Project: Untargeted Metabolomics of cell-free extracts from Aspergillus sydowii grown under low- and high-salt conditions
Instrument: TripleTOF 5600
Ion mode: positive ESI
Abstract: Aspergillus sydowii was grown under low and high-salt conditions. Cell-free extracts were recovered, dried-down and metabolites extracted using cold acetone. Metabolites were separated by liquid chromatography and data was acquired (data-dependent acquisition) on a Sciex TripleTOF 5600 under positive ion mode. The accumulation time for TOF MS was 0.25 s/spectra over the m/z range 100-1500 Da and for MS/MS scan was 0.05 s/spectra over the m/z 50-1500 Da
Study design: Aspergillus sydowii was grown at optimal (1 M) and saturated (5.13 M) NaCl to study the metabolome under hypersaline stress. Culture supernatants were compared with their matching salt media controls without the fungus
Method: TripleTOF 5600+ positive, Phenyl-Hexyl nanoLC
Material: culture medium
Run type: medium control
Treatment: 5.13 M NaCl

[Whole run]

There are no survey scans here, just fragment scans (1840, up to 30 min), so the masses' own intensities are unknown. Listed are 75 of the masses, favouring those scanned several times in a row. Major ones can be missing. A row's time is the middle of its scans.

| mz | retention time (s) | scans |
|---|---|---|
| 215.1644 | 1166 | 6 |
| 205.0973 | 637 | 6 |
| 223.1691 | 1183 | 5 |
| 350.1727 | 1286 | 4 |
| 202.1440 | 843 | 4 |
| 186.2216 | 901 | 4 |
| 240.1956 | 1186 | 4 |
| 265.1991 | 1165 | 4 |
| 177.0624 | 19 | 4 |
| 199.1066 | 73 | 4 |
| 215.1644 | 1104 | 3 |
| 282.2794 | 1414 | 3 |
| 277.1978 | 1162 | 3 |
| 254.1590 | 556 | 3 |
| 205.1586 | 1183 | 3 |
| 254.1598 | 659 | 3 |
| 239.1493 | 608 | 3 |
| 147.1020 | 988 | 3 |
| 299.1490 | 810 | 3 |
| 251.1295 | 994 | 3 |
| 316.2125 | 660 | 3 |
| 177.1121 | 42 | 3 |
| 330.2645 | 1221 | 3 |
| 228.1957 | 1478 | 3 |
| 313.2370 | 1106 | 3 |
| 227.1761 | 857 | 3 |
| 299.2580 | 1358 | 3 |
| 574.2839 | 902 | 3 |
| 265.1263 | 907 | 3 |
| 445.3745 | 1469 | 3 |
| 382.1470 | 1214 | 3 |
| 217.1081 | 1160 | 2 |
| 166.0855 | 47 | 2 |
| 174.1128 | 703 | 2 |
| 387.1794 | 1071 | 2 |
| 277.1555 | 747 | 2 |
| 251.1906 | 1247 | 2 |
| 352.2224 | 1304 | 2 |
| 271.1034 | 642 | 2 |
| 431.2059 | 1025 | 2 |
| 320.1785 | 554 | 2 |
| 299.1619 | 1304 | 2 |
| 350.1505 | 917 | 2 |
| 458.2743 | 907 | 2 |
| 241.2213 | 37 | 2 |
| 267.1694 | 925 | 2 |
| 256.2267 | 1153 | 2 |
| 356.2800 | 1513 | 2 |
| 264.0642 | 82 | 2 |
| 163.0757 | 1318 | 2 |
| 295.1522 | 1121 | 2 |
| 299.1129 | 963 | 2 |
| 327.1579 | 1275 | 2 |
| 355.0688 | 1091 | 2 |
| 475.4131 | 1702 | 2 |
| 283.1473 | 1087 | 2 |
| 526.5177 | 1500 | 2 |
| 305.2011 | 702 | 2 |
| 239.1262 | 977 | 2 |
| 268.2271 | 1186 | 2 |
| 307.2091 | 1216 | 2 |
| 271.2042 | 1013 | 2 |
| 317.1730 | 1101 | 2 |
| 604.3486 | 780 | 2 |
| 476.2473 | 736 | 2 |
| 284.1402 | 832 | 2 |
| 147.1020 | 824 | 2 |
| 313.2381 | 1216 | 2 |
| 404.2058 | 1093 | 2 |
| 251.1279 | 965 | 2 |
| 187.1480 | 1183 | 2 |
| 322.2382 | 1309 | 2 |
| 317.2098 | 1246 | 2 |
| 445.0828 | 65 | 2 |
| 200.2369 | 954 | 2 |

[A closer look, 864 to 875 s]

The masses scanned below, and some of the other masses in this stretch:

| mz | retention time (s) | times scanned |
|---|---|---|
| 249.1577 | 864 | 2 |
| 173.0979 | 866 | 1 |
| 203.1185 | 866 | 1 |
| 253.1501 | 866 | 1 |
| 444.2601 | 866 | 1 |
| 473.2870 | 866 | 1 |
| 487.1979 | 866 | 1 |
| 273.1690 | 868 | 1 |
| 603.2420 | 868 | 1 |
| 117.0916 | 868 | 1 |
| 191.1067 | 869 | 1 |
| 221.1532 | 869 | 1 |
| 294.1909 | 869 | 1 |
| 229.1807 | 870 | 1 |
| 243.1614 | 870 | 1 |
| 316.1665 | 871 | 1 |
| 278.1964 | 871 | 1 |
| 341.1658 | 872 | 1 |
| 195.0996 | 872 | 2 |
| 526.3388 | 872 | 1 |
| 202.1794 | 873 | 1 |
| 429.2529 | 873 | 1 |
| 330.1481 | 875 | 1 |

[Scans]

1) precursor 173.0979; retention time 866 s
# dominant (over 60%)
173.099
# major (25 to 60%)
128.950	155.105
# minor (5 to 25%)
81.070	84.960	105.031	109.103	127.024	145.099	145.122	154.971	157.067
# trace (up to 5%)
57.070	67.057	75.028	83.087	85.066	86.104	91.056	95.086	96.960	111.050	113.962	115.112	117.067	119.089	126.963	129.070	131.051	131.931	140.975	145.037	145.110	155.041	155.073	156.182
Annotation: Small ions: 129.070 C10H9+, 109.103 C8H13+, 57.070 C4H9+. No formula scored well. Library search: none.

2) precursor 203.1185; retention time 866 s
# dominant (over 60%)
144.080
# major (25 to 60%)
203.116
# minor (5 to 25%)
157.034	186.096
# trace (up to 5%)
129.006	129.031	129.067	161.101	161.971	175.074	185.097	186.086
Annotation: Ranked ion formulas (unconfirmed): C12H15N2O+, score 0.71. The first would be C12H14N2O as [M+H]+. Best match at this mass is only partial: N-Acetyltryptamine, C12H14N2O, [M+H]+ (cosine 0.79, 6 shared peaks).

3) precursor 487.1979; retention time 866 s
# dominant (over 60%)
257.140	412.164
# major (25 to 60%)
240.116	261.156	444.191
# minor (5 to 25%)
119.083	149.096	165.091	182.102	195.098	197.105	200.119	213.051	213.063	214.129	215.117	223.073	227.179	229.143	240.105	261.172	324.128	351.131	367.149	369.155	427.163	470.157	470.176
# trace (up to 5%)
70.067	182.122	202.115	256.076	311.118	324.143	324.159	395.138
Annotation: Neutral losses: HNCO to 444.191, C2H5NO2 to 412.164. No formula scored well. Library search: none.

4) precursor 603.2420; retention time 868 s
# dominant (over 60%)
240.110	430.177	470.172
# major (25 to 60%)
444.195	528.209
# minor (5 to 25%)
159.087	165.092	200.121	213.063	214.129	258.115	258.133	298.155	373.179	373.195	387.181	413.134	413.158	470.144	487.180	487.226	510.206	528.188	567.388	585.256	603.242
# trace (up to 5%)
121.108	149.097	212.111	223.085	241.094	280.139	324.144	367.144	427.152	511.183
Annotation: Neutral losses: C2H5NO2 to 528.209. Ranked ion formulas (unconfirmed): C26H39N2O14+, score 0.11. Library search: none.

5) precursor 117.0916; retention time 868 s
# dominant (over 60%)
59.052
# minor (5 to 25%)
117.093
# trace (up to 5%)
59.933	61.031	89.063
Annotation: Ion formula probably C6H13O2+. A better scan would help confirm this. Much of the strong signal is not assigned to this ion.

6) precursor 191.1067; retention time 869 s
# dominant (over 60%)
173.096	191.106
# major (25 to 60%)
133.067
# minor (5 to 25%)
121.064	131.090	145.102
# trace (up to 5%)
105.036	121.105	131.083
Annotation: The ion is C12H15O2+.
Assigned peaks:
  121.064 = C8H9O+
  133.067 = C9H9O+
  145.102 = C11H13+
  173.096 = C12H13O+
  191.106 = C12H15O2+ precursor

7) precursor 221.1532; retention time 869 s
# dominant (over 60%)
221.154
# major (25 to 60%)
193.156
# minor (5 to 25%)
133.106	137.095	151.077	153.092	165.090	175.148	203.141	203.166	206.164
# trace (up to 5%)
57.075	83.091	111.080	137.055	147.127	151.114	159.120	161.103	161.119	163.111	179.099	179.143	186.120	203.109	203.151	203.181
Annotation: Ion formula probably C14H21O2+. A better scan would help confirm this.

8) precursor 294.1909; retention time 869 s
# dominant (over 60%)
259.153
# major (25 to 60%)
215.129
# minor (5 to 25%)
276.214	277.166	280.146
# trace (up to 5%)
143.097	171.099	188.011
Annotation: Ion C13H28NO6+, likely [M+NH4]+ of C13H24O6; structure open.
Assigned peaks:
  215.129 = C11H19O4+
  259.153 = C13H23O5+
  277.166 = C13H25O6+
Ranked candidates for C13H24O6 [M+NH4]+:
  bis(2-hydroxyethyl) nonanedioate, O=C(CCCCCCCC(=O)OCCO)OCCO 0.43
  9-[2-(2-hydroxyethoxy)ethoxy]-9-oxononanoic acid, O=C(O)CCCCCCCC(=O)OCCOCCO 0.18
  bis(2-hydroxyethyl) 2,2-di(propan-2-yl)propanedioate, CC(C)C(C(=O)OCCO)(C(=O)OCCO)C(C)C 0.07
  not listed 0.32

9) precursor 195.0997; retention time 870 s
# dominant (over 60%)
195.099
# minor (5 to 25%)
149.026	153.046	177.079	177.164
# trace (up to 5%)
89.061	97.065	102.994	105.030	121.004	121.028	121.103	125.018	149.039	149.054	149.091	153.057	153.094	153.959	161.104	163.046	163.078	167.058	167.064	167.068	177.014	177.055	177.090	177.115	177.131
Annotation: Ion formula probably C9H16NaO3+. Another ion of the same compound would help confirm this.

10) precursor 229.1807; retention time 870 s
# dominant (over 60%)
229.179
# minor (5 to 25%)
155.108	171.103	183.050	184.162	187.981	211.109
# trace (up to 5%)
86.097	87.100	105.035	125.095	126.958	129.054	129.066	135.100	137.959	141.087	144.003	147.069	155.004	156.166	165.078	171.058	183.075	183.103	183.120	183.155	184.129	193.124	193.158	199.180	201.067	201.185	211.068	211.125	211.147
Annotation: Neutral losses: CO to 201.185. No formula scored well. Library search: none.

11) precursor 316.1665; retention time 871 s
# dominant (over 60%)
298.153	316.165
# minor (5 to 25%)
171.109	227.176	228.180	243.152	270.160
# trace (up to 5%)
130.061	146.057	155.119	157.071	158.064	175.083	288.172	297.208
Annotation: Ion C17H22N3O3+, likely [M+H]+ of C17H21N3O3; structure open. A better scan would help confirm this.
Assigned peaks:
  243.152 = C15H19N2O+
  270.160 = C16H20N3O+
  288.172 = C16H22N3O2+
  298.153 = C17H20N3O2+
  316.165 = C17H22N3O3+ precursor
Ranked candidates for C17H21N3O3 [M+H]+:
  CC(C)CC1NC(=O)C2CC3(O)c4ccccc4NC3N2C1=O 0.19
  CCC(C)C1NC(=O)C2CC3(O)c4ccccc4NC3N2C1=O (in silico) 0.04
  not listed 0.77

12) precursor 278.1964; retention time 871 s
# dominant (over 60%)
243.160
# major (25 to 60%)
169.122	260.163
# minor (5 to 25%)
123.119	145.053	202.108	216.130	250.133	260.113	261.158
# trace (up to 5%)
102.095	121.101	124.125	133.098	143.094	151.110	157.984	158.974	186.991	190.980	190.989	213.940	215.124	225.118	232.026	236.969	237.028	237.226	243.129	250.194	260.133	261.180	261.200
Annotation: Ion formula probably C13H28NO5+.
Assigned peaks:
  169.122 = C10H17O2+
  243.160 = C13H23O4+

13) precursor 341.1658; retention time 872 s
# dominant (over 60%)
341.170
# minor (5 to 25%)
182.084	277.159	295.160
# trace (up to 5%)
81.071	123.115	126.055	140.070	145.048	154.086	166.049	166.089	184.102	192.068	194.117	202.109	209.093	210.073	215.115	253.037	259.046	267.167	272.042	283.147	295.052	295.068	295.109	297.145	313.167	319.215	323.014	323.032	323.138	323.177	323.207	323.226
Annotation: Neutral losses: CH2O2 to 295.160, C2H2O3 to 267.167. Small ions: 81.071 C6H9+. Ranked ion formulas (unconfirmed): C15H25N4O3S+, score 0.11. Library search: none.

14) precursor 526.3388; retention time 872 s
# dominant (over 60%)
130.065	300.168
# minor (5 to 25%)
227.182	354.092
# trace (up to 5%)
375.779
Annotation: Ranked ion formulas (unconfirmed): C28H48NO8+, score 0.32. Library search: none.

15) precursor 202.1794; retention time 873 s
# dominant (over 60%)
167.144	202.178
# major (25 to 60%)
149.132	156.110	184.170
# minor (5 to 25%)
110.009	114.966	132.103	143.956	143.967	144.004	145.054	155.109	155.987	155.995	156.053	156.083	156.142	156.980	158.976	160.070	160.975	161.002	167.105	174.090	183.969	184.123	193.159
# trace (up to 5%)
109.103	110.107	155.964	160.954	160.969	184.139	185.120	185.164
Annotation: Neutral losses: H2O to 184.170, H2O + NH3 to 167.144. Ranked ion formulas (unconfirmed): C11H24NO2+, score 0.63. The first would be C11H23NO2 as [M+H]+. Assuming C11H24NO2+: assigned product ions: 184.170 C11H22NO+, 167.144 C11H19O+, 149.132 C11H17+, 132.103 C6H14NO2+. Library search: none.

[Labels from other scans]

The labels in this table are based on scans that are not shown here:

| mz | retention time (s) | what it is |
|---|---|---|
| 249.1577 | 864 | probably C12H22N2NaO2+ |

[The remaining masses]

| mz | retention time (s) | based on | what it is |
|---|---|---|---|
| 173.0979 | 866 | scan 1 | unassigned |
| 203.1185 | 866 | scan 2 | unassigned |
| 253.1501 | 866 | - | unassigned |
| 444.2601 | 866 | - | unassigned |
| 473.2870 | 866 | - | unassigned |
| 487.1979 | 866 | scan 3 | unassigned |
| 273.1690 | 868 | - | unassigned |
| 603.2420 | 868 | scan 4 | unassigned |
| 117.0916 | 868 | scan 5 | tentatively C6H13O2+ (the spectrum may be mixed) |
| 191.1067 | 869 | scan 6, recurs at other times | C12H15O2+ (perhaps background, or a peak's tail) |
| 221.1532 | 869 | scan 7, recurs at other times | tentatively C14H21O2+ (perhaps background, or a peak's tail) |
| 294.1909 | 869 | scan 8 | probably C13H24O6 [M+NH4]+ |
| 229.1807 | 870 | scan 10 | unassigned |
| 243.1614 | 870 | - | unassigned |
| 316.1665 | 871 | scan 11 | probably C17H21N3O3 [M+H]+ |
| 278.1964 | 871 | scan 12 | tentatively C13H28NO5+ |
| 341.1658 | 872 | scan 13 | unassigned |
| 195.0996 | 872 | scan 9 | tentatively C9H16NaO3+ |
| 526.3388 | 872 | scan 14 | unassigned |
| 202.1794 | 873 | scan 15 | unassigned |
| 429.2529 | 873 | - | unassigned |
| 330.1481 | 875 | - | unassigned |